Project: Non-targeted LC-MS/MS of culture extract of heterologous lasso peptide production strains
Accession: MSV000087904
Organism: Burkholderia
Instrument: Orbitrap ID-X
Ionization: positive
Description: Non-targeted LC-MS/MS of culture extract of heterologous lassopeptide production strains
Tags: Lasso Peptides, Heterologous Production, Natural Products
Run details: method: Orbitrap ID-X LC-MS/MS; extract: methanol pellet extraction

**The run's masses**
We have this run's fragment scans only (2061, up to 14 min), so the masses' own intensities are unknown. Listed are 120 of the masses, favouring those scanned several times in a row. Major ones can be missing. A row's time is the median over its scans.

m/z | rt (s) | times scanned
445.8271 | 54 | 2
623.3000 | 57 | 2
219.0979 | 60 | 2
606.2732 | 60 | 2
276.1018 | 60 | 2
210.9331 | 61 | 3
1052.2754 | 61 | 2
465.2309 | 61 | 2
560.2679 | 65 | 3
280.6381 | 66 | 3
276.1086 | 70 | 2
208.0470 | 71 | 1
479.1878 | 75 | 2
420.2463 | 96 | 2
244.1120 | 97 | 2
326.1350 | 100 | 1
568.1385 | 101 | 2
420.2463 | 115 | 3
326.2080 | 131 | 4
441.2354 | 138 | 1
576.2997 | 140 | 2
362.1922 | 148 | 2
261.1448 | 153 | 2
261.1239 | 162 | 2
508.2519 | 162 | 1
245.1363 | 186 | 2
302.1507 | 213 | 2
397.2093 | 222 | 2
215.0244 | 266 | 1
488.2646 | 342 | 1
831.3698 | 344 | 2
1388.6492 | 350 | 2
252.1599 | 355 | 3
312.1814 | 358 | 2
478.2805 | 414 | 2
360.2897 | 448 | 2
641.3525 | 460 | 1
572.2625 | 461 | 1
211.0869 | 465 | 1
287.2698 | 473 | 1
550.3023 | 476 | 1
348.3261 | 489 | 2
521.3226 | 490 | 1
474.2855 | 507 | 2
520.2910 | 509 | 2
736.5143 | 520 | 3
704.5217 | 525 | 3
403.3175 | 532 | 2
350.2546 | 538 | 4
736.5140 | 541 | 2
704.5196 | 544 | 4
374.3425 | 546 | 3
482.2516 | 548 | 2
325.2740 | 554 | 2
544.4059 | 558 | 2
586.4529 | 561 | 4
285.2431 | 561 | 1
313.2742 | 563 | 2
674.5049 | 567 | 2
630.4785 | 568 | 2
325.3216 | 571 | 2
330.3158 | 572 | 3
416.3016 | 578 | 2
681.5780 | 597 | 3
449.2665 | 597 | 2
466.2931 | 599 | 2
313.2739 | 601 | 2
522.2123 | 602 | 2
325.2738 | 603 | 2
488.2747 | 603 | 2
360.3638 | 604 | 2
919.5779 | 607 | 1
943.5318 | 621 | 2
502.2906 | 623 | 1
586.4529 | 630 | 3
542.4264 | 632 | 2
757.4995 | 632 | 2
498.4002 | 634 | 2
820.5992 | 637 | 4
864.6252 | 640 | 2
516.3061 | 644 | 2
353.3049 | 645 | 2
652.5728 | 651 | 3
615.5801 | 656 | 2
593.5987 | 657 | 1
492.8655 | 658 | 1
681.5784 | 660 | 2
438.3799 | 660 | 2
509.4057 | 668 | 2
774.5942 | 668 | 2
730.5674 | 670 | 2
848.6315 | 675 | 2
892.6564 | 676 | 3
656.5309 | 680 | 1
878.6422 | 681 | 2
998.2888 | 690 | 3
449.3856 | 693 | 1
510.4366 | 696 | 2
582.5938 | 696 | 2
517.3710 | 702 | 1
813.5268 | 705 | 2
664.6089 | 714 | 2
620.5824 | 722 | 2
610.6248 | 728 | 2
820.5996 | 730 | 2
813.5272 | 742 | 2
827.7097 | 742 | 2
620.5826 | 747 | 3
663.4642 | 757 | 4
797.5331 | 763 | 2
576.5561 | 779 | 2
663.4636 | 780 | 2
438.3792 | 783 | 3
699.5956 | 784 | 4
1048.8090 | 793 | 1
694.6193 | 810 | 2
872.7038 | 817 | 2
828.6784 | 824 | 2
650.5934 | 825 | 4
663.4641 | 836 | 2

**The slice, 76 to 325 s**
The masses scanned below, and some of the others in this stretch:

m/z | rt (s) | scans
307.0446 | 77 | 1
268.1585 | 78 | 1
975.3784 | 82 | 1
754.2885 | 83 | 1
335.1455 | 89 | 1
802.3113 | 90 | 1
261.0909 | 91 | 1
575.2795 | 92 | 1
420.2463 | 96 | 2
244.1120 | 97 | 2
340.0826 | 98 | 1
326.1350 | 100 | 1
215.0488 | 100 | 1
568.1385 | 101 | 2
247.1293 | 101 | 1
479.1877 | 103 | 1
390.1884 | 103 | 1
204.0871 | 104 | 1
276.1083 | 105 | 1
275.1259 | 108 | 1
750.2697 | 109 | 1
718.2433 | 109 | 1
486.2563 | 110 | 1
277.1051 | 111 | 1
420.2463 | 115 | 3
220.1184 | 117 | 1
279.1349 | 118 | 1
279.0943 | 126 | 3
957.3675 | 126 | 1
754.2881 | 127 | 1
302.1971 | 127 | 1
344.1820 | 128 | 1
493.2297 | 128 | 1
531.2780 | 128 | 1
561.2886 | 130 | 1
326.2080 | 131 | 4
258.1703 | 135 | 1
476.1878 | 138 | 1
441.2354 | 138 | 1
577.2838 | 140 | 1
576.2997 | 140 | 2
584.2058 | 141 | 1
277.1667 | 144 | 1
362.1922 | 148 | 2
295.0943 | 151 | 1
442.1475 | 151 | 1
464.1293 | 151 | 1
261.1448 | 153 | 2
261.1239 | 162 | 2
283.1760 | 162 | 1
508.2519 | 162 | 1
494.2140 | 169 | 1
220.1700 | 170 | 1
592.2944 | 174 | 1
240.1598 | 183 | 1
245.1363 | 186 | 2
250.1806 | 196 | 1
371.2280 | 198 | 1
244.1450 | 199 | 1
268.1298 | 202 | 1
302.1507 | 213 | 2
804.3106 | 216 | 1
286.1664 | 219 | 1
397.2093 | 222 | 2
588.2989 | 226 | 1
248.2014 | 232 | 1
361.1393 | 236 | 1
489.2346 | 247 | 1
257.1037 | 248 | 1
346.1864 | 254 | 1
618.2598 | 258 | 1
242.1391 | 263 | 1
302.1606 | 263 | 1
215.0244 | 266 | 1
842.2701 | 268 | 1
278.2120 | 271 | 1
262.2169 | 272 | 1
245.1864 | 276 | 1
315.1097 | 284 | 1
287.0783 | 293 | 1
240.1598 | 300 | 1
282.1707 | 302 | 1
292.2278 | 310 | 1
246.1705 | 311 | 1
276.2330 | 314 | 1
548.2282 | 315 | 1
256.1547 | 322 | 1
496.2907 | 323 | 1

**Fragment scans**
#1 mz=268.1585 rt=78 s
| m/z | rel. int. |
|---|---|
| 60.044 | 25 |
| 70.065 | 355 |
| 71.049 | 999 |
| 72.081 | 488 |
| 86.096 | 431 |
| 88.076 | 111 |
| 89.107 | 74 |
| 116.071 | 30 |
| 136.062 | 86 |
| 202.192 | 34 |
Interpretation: Fragments with one fitting formula: 136.062 C5H6N5+, 88.076 C4H10NO+, 86.096 C5H12N+, 72.081 C4H10N+, 70.065 C4H8N+. Commonly read as 86.096 (leucine or isoleucine immonium), 70.065 (proline immonium), though other structures fit.

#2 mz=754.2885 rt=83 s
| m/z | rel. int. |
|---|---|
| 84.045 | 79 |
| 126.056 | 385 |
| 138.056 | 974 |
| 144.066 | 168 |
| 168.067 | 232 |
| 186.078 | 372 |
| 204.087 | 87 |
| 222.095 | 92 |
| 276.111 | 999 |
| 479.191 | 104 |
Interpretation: The ion is C30H48N3O19+. This ion alone may not settle the call. Estimated probability 0.92.

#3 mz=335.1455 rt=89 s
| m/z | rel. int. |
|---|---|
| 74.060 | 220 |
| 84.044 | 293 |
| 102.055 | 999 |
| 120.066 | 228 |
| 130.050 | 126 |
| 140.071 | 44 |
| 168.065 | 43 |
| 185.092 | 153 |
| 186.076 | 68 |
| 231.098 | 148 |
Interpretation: Peaks explained: 120.066 C4H10NO3+, 102.055 C4H8NO2+, 84.044 C4H6NO+. Ion C13H23N2O8+, likely [M+H]+ of C13H22N2O8; structure open. Estimated probability 0.98. Likely class: Carboxylic acids and derivatives.

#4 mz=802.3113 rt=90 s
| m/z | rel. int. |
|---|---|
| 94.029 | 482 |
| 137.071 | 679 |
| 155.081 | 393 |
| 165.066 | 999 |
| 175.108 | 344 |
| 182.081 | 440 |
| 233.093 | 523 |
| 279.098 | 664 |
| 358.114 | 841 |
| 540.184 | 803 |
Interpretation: Fragments with one fitting formula: 155.081 C7H11N2O2+, 137.071 C7H9N2O+, 94.029 C5H4NO+.

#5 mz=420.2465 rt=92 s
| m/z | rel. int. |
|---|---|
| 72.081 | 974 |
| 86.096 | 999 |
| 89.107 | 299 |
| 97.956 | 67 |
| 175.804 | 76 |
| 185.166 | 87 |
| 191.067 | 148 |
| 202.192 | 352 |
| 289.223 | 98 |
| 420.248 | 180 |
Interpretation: Assigned product ions: 289.223 C13H29N4O3+, 202.192 C10H24N3O+, 191.067 C6H11N2O5+, 89.107 C4H13N2+, 86.096 C5H12N+, 72.081 C4H10N+. Ion C17H34N5O7+, likely [M+H]+ of C17H33N5O7; structure open. Estimated probability 0.97. Likely class: Carboxylic acids and derivatives.

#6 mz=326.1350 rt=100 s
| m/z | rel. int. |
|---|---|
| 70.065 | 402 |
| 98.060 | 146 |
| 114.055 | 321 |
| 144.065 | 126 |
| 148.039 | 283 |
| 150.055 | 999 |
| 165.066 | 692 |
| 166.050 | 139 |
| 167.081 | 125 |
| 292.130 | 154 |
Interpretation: Assigned ions: 165.066 C8H9N2O2+, 150.055 C8H8NO2+, 114.055 C5H8NO2+, 70.065 C4H8N+. Ion C14H20N3O6+, likely [M+H]+ of C14H19N3O6; structure open. Estimated probability 0.94.

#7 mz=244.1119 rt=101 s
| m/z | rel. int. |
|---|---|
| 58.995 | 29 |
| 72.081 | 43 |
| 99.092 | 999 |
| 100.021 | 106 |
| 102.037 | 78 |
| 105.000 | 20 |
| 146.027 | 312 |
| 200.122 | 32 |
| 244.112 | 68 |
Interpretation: Assigned ions: 146.027 C5H8NO2S+, 99.092 C5H11N2+. Best ion formula, uncertain: C10H18N3O2S+. Estimated probability 0.81.

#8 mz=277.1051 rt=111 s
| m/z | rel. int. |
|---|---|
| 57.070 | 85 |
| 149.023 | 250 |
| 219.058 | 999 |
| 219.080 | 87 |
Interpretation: Assigned product ions: 149.023 C8H5O3+, 57.070 C4H9+. Best ion formula, uncertain: C13H18NaO5+. Some main peaks are unassigned, so the spectrum may be mixed.

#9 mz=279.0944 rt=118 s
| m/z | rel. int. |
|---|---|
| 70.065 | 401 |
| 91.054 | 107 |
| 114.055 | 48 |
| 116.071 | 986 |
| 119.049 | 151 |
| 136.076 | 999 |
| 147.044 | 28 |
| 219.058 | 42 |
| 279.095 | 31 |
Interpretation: Fragments with one fitting formula: 136.076 C8H10NO+, 116.071 C5H10NO2+, 91.054 C7H7+, 70.065 C4H8N+. Commonly read as 136.076 (tyrosine immonium), 70.065 (proline immonium), though other structures fit.

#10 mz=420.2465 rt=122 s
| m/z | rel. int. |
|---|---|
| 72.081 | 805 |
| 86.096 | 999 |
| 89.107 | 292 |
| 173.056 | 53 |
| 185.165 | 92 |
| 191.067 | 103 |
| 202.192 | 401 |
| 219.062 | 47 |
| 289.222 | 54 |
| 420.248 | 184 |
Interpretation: Fragments: 202.192 C10H24N3O+, 191.067 C6H11N2O5+, 185.165 C10H21N2O+, 89.107 C4H13N2+, 86.096 C5H12N+, 72.081 C4H10N+. Ion C17H34N5O7+, likely [M+H]+ of C17H33N5O7; structure open. Estimated probability 0.98. Likely class: Carboxylic acids and derivatives.

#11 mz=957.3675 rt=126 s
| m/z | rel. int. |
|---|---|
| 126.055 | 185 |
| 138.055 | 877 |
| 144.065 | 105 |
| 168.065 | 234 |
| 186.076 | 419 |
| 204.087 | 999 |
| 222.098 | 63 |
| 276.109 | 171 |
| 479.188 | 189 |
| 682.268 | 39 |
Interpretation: Peaks explained: 204.087 C8H14NO5+, 138.055 C7H8NO2+. The ion is C38H61N4O24+. Estimated probability 0.90. Likely class: Organooxygen compounds.
Ranked candidates:
- 27% CC(=O)NC1C(OC2C(CO)OC(OC3C(CO)OC(OC4C5COC(O5)C(NC(C)=O)C4OC(C)C(=O)O)C(NC(C)=O)C3O)C(NC(C)=O)C2OC(C)C(=O)O)OC(CO)C(O)C1O as [M+H]+
- 11% opyranose, CC(=O)NC1C(OC2C(CO)OC(OC3C(CO)OC(OC4C(CO)OC(O)C(NC(C)=O)C4OC(C)C(=O)O)C(NC(C)=O)C3O)C(NC(C)=O)C2OC(C)C(=O)O)OC(CO)C(O)C1O as [M+H-H2O]+
- 8% CC(=O)NC1C(O)OC(CO)C(OC2OC(CO)C(OC3OC(CO)C(OC4OC(CO)C(O)C(OC(C)C(=O)O)C4NC(C)=O)C(O)C3NC(C)=O)C(OC(C)C(=O)O)C2NC(C)=O)C1O as [M+H-H2O]+
- 54% none of these

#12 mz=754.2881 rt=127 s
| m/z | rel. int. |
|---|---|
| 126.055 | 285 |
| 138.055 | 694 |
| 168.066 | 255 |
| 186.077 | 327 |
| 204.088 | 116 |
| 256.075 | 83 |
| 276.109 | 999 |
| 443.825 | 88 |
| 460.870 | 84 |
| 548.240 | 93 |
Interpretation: Fragment formulas: 276.109 C11H18NO7+, 138.055 C7H8NO2+. Tentatively CC(=O)NC1C(OC2C(CO)OC(O)C(NC(C)=O)C2OC(C)C(=O)O)OC(CO)C(OC2OC(CO)C(O)C(OC(C)C(=O)O)C2NC(C)=O)C1O or a related isomer (C30H49N3O20, [M+H-H2O]+). Estimated probability 0.52. Likely class: Organooxygen compounds.
Ranked candidates for C30H49N3O20 [M+H-H2O]+:
- 13% CC(=O)NC1C(OC2C(CO)OC(O)C(NC(C)=O)C2OC(C)C(=O)O)OC(CO)C(OC2OC(CO)C(O)C(OC(C)C(=O)O)C2NC(C)=O)C1O
- 87% none of these

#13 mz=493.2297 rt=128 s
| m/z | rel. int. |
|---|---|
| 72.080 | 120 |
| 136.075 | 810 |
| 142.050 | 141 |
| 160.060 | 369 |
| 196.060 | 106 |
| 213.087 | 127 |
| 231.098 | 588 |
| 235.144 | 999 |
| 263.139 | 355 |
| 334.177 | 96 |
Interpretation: Fragments: 235.144 C13H19N2O2+, 231.098 C9H15N2O5+, 160.060 C6H10NO4+, 136.075 C8H10NO+. The ion is C23H33N4O8+. Estimated probability 0.94. Likely class: Carboxylic acids and derivatives.

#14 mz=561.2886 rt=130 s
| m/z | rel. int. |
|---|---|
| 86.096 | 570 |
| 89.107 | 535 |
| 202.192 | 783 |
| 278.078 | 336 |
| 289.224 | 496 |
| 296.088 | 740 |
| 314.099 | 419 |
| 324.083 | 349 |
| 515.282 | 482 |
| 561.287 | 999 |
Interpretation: Fragments: 296.088 C12H14N3O6+, 202.192 C10H24N3O+, 89.107 C4H13N2+, 86.096 C5H12N+. Ion C23H41N6O10+, likely [M+H]+ of C23H40N6O10; structure open. Estimated probability 0.95.

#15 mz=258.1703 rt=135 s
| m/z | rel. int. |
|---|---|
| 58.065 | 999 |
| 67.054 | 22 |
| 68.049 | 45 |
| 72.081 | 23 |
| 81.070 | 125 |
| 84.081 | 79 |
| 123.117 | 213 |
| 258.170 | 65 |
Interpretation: Assigned product ions: 123.117 C9H15+, 58.065 C3H8N+. The ion is C13H24NO4+. Estimated probability 1.00.

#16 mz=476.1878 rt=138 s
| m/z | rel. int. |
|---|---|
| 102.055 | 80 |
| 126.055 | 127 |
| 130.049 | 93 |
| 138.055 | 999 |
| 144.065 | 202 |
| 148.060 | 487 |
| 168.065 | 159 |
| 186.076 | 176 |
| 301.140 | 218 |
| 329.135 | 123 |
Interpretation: Assigned product ions: 301.140 C13H21N2O6+, 186.076 C8H12NO4+, 168.065 C8H10NO3+, 148.060 C5H10NO4+, 144.065 C6H10NO3+, 138.055 C7H8NO2+. Putatively (anNAM)-Ae (C19H29N3O11, [M+H]+): CC(=O)NC1C2OCC(O2)C(O)C1OC(C)C(=O)NC(C)C(=O)NC(CCC(=O)O)C(=O)O Regioisomers cannot be ruled out by MS2.

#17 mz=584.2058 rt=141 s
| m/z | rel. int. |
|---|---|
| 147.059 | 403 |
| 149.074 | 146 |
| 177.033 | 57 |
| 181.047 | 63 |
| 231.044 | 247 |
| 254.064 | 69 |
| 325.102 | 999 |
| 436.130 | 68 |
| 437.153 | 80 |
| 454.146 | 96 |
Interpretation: Assigned product ions: 454.146 C20H28N3O5S2+, 149.074 C5H13N2OS+, 147.059 C5H11N2OS+. Ion C21H38N5O10S2+, likely [M+H]+ of C21H37N5O10S2; structure open. Estimated probability 0.91.
Ranked candidates for C21H37N5O10S2 [M+H]+:
- 20% CC(C)(CO)C(O)C(=O)NCCC(=O)NCCSSCC(NC(=O)CCC(N)C(=O)O)C(=O)NCC(=O)O (in silico)
- 80% none of these

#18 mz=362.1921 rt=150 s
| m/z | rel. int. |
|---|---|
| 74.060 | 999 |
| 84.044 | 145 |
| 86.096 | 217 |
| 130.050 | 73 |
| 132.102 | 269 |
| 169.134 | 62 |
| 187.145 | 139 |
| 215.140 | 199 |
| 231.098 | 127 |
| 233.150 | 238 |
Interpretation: Assigned ions: 233.150 C10H21N2O4+, 132.102 C6H14NO2+, 74.060 C3H8NO+. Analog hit: gamma-Glu-Thr-Gly | CC(O)C(NC(=O)CCC(N)C(=O)O)C(=O)NCC(=O)O | [M+H]+ | delta +56.0626 | +C4H8. Ion C15H28N3O7+, neutral C15H27N3O7. The formula is firmer than the structure.

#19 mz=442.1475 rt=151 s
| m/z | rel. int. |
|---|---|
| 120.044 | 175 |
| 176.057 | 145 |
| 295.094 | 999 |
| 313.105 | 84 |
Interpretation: Peaks explained: 313.105 C14H13N6O3+, 295.094 C14H11N6O2+, 176.057 C7H6N5O+, 120.044 C7H6NO+. Best structure, with high confidence: folic acid, Nc1nc(=O)c2nc(CNc3ccc(C(=O)NC(CCC(=O)O)C(=O)O)cc3)cnc2[nH]1 (C19H19N7O6, [M+H]+). Estimated probability 0.98. Likely class: Carboxylic acids and derivatives.
Ranked candidates for C19H19N7O6 [M+H]+:
- 98% folic acid, Nc1nc(=O)c2nc(CNc3ccc(C(=O)NC(CCC(=O)O)C(=O)O)cc3)cnc2[nH]1
- 2% none of these

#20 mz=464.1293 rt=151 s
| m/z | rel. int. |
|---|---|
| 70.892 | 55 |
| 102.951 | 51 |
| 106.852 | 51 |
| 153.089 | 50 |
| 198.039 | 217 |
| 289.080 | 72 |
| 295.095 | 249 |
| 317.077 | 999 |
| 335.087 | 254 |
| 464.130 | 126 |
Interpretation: Elutes with scan 19, and the two masses fit one molecule, C19H19N7O6, as [M+H]+ there and [M+Na]+ here. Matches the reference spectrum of folic acid. Formula C19H19N7O6, ion [M+Na]+, structure c1cc(C(=O)NC(CCC(=O)O)C(=O)O)ccc1NCc1cnc2[nH]c(=N)nc(O)c2n1. Belongs to Carboxylic acids and derivatives.

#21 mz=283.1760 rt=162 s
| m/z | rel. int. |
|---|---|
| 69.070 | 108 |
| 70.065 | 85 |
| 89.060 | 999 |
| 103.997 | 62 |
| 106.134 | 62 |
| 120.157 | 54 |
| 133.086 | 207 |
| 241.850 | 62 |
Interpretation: Fragment formulas: 89.060 C4H9O2+, 69.070 C5H9+. Best structure, with high confidence: Hexaethylene glycol, OCCOCCOCCOCCOCCOCCO (C12H26O7, [M+H]+). Estimated probability 0.91.
Ranked candidates for C12H26O7 [M+H]+:
- 91% Hexaethylene glycol, OCCOCCOCCOCCOCCOCCO
- 9% none of these

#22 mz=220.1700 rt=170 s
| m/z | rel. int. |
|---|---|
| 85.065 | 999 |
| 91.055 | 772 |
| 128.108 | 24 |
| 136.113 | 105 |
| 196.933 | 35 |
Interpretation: Assigned ions: 91.055 C7H7+, 85.065 C5H9O+. The ion is C14H22NO+. Estimated probability 0.99. Likely class: Benzene and substituted derivatives.

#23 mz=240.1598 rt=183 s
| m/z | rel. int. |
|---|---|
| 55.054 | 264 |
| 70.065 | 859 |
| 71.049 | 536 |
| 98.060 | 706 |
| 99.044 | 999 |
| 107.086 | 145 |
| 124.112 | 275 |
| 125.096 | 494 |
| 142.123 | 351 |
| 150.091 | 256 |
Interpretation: Peaks explained: 99.044 C5H7O2+, 98.060 C5H8NO+, 71.049 C4H7O+, 70.065 C4H8N+. The ion is C13H22NO3+. Estimated probability 0.99.

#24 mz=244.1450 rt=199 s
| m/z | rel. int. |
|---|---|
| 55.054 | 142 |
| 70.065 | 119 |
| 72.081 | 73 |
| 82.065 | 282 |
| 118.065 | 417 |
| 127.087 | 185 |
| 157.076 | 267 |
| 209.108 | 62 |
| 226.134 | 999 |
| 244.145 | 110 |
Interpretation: Assigned product ions: 226.134 C14H16N3+, 118.065 C8H8N+. Ion C14H18N3O+, likely [M+H]+ of C14H17N3O; structure open. Estimated probability 0.91. Likely class: Indoles and derivatives.
Ranked candidates for C14H17N3O [M+H]+:
- 13% OC(C1=NCCCCN1)c1c[nH]c2ccccc12 (in silico)
- 87% none of these

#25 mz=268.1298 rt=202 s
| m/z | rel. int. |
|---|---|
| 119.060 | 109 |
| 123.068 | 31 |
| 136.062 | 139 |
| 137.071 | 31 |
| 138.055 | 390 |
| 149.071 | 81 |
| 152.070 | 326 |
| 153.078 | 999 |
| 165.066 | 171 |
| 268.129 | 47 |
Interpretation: Assigned product ions: 165.066 C8H9N2O2+, 152.070 C8H10NO2+, 149.071 C8H9N2O+, 138.055 C7H8NO2+, 119.060 C7H7N2+. Ion C12H18N3O4+, likely [M+H]+ of C12H17N3O4; structure open. Estimated probability 0.73.

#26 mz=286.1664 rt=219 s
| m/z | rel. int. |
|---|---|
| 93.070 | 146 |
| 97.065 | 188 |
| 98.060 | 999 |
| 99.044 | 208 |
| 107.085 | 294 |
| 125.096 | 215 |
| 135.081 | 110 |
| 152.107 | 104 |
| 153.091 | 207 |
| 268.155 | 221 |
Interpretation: Fragment formulas: 107.085 C8H11+, 98.060 C5H8NO+. The ion is C14H24NO5+. Estimated probability 0.98.

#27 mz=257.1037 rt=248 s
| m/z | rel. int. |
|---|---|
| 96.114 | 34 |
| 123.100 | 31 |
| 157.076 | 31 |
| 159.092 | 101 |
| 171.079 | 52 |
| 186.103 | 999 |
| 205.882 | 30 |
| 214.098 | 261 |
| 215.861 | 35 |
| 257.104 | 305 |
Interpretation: Assigned product ions: 214.098 C12H12N3O+, 186.103 C11H12N3+. Ion C13H13N4O2+, likely [M+H]+ of C13H12N4O2; structure open. Estimated probability 0.99. Likely class: Pteridines and derivatives.
Ranked candidates for C13H12N4O2 [M+H]+:
- 60% Lumiflavin, Cc1cc2nc3c(O)nc(=O)nc-3n(C)c2cc1C
- 40% none of these

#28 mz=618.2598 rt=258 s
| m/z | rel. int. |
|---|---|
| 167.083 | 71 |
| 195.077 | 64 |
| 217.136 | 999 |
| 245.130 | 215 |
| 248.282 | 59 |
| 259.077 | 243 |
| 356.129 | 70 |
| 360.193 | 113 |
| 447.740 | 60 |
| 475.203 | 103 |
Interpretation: Ion C29H40N5O8S+, likely [M+H]+ of C29H39N5O8S; structure open. Estimated probability 0.96. Likely class: Polypeptides.
Ranked candidates for C29H39N5O8S [M+H]+:
- 14% CS(=O)CCC(NC(=O)C1CCC(=O)N1)C(=O)N1CCCC1C(=O)NC(Cc1ccccc1)C(=O)N1CCCC1C(=O)O (in silico)
- 86% none of these

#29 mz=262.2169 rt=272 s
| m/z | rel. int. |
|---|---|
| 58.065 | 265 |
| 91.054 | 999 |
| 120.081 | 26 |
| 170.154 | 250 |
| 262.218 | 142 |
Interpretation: Assigned ions: 170.154 C10H20NO+, 91.054 C7H7+, 58.065 C3H8N+. The ion is C17H28NO+. Estimated probability 0.97. Likely class: Benzene and substituted derivatives.

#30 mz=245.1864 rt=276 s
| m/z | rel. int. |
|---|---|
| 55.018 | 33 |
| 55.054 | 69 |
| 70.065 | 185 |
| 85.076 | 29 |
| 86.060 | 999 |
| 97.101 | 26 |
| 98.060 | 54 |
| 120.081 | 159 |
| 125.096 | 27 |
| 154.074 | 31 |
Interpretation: Ion C12H25N2O3+, likely [M+H]+ of C12H24N2O3; structure open. Estimated probability 0.91. Likely class: Carboxylic acids and derivatives.

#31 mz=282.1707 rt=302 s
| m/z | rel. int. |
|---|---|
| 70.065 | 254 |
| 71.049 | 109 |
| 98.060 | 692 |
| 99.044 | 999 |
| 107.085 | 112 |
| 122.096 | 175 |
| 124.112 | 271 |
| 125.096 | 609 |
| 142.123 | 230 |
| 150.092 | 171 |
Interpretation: The ion is C15H24NO4+. Estimated probability 0.98.

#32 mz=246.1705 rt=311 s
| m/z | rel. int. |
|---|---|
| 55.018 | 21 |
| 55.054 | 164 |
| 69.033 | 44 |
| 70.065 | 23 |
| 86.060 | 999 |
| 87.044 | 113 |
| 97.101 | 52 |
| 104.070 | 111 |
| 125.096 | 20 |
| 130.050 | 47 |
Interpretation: Fragments: 130.050 C5H8NO3+, 104.070 C4H10NO2+, 97.101 C7H13+, 87.044 C4H7O2+, 86.060 C4H8NO+, 55.054 C4H7+. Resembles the [M+H]+ spectrum of 3-hydroxynonanoyl GABA (CCCCCCC(O)CC(=O)NCCCC(=O)O, m/z 260.1856); the precursor differs by -CH2. Ion C12H24NO4+, neutral C12H23NO4. Reads as one CH2 fewer (demethylated form or lower homolog).

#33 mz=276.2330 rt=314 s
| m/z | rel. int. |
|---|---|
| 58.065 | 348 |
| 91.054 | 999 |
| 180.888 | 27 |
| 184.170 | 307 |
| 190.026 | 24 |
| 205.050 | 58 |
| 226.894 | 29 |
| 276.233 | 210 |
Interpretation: Fragment formulas: 91.054 C7H7+, 58.065 C3H8N+. The ion is C18H30NO+. Estimated probability 0.99. Likely class: Benzene and substituted derivatives.

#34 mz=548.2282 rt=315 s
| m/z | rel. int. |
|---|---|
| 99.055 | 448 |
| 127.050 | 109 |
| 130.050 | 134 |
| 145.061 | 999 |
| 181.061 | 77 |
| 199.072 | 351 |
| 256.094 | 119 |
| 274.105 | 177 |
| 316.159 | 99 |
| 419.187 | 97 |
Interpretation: Ranked ion formulas (unconfirmed): C23H38N3O10S+ 0.18. Fragments with one fitting formula: 145.061 C5H9N2O3+, 130.050 C5H8NO3+, 127.050 C5H7N2O2+, 99.055 C4H7N2O+.

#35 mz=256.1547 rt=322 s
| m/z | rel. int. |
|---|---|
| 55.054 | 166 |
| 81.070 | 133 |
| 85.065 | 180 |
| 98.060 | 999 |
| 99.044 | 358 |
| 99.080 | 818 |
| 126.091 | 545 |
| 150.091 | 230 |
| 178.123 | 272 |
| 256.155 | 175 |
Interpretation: Fragment formulas: 99.080 C6H11O+, 98.060 C5H8NO+. The ion is C13H22NO4+. Estimated probability 0.95.

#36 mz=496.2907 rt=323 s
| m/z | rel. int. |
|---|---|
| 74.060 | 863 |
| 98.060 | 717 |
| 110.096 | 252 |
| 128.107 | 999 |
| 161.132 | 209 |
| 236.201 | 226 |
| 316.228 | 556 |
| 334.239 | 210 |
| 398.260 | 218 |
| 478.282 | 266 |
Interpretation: Fragments: 128.107 C7H14NO+, 74.060 C3H8NO+. The ion is C26H42NO8+. Estimated probability 0.99.

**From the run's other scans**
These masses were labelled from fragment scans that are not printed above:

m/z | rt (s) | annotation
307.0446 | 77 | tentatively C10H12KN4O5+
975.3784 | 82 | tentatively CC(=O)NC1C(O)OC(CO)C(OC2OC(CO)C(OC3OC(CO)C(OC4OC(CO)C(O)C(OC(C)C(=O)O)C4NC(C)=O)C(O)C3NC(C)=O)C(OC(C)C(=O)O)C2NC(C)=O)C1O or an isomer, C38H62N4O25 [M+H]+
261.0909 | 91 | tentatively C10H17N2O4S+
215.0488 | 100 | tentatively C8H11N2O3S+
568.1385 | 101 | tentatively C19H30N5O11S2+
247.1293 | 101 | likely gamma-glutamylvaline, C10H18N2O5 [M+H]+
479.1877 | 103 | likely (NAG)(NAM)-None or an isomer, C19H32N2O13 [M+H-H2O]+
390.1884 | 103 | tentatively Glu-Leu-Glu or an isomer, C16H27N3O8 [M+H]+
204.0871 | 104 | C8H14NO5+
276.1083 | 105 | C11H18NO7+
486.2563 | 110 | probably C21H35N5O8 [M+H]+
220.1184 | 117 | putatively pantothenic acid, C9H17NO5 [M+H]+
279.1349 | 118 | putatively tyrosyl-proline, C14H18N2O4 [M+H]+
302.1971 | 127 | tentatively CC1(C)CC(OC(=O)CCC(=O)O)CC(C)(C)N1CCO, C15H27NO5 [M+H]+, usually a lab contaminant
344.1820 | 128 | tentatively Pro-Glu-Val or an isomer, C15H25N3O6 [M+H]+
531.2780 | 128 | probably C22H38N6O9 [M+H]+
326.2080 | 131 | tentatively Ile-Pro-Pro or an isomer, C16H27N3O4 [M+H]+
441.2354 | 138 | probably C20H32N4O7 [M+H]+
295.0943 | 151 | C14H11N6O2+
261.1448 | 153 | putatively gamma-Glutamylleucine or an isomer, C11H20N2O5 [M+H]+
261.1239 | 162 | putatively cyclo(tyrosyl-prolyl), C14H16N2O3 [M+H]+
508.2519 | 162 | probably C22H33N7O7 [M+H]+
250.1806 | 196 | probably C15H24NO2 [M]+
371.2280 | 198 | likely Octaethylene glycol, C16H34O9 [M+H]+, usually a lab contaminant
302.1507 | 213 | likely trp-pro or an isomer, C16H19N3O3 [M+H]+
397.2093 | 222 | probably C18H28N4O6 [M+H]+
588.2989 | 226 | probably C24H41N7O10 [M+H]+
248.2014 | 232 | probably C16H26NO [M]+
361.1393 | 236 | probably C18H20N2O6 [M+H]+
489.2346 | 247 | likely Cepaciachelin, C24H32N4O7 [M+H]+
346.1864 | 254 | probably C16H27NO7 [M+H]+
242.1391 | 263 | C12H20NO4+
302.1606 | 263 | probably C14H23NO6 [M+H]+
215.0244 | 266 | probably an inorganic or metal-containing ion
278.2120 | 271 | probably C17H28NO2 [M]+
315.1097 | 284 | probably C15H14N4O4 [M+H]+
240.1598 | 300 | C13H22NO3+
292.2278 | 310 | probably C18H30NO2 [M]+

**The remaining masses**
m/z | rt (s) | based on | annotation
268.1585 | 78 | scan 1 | unknown
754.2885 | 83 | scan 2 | probably C30H48N3O19+
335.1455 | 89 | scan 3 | probably C13H22N2O8 [M+H]+
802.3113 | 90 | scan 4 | unknown
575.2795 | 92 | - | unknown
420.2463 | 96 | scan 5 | probably C17H33N5O7 [M+H]+
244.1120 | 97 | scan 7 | tentatively C10H18N3O2S+
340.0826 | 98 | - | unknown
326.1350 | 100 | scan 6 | probably C14H19N3O6 [M+H]+
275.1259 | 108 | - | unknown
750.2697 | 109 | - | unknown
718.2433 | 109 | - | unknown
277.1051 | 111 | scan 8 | tentatively C13H18NaO5+ (the spectrum may be mixed)
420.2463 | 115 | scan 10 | probably C17H33N5O7 [M+H]+
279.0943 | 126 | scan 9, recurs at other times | unknown (perhaps background, or a peak's tail)
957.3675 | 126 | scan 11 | C38H61N4O24+
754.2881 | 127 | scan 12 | tentatively CC(=O)NC1C(OC2C(CO)OC(O)C(NC(C)=O)C2OC(C)C(=O)O)OC(CO)C(OC2OC(CO)C(O)C(OC(C)C(=O)O)C2NC(C)=O)C1O or an isomer, C30H49N3O20 [M+H-H2O]+
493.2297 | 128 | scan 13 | C23H33N4O8+
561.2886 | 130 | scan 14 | probably C23H40N6O10 [M+H]+
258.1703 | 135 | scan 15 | C13H24NO4+
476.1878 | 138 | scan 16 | putatively (anNAM)-Ae, C19H29N3O11 [M+H]+
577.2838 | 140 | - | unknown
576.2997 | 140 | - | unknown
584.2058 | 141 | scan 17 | probably C21H37N5O10S2 [M+H]+
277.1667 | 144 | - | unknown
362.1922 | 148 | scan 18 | probably C15H27N3O7 [M+H]+
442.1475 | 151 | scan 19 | folic acid, C19H19N7O6 [M+H]+
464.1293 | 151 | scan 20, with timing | probably [M+Na]+ of the molecule that gives 442.1475 (folic acid)
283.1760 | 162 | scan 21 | Hexaethylene glycol, C12H26O7 [M+H]+, usually a lab contaminant
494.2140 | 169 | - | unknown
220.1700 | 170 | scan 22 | C14H22NO+
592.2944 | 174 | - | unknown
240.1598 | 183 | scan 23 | C13H22NO3+
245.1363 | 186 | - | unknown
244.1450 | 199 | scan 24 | probably C14H17N3O [M+H]+
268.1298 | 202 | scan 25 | probably C12H17N3O4 [M+H]+
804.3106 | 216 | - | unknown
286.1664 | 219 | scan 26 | C14H24NO5+
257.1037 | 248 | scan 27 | probably C13H12N4O2 [M+H]+
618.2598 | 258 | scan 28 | probably C29H39N5O8S [M+H]+
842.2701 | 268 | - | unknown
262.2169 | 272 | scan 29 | C17H28NO+
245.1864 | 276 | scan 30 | probably C12H24N2O3 [M+H]+
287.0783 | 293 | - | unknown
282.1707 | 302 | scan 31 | C15H24NO4+
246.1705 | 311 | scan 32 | probably C12H23NO4 [M+H]+
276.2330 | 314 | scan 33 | C18H30NO+
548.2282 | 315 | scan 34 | unknown
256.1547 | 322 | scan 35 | C13H22NO4+
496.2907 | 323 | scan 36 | C26H42NO8+

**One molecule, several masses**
- At 151 s, 2 masses probably come from one molecule, folic acid (C19H19N7O6): 442.1475 [M+H]+ and 464.1293 [M+Na]+.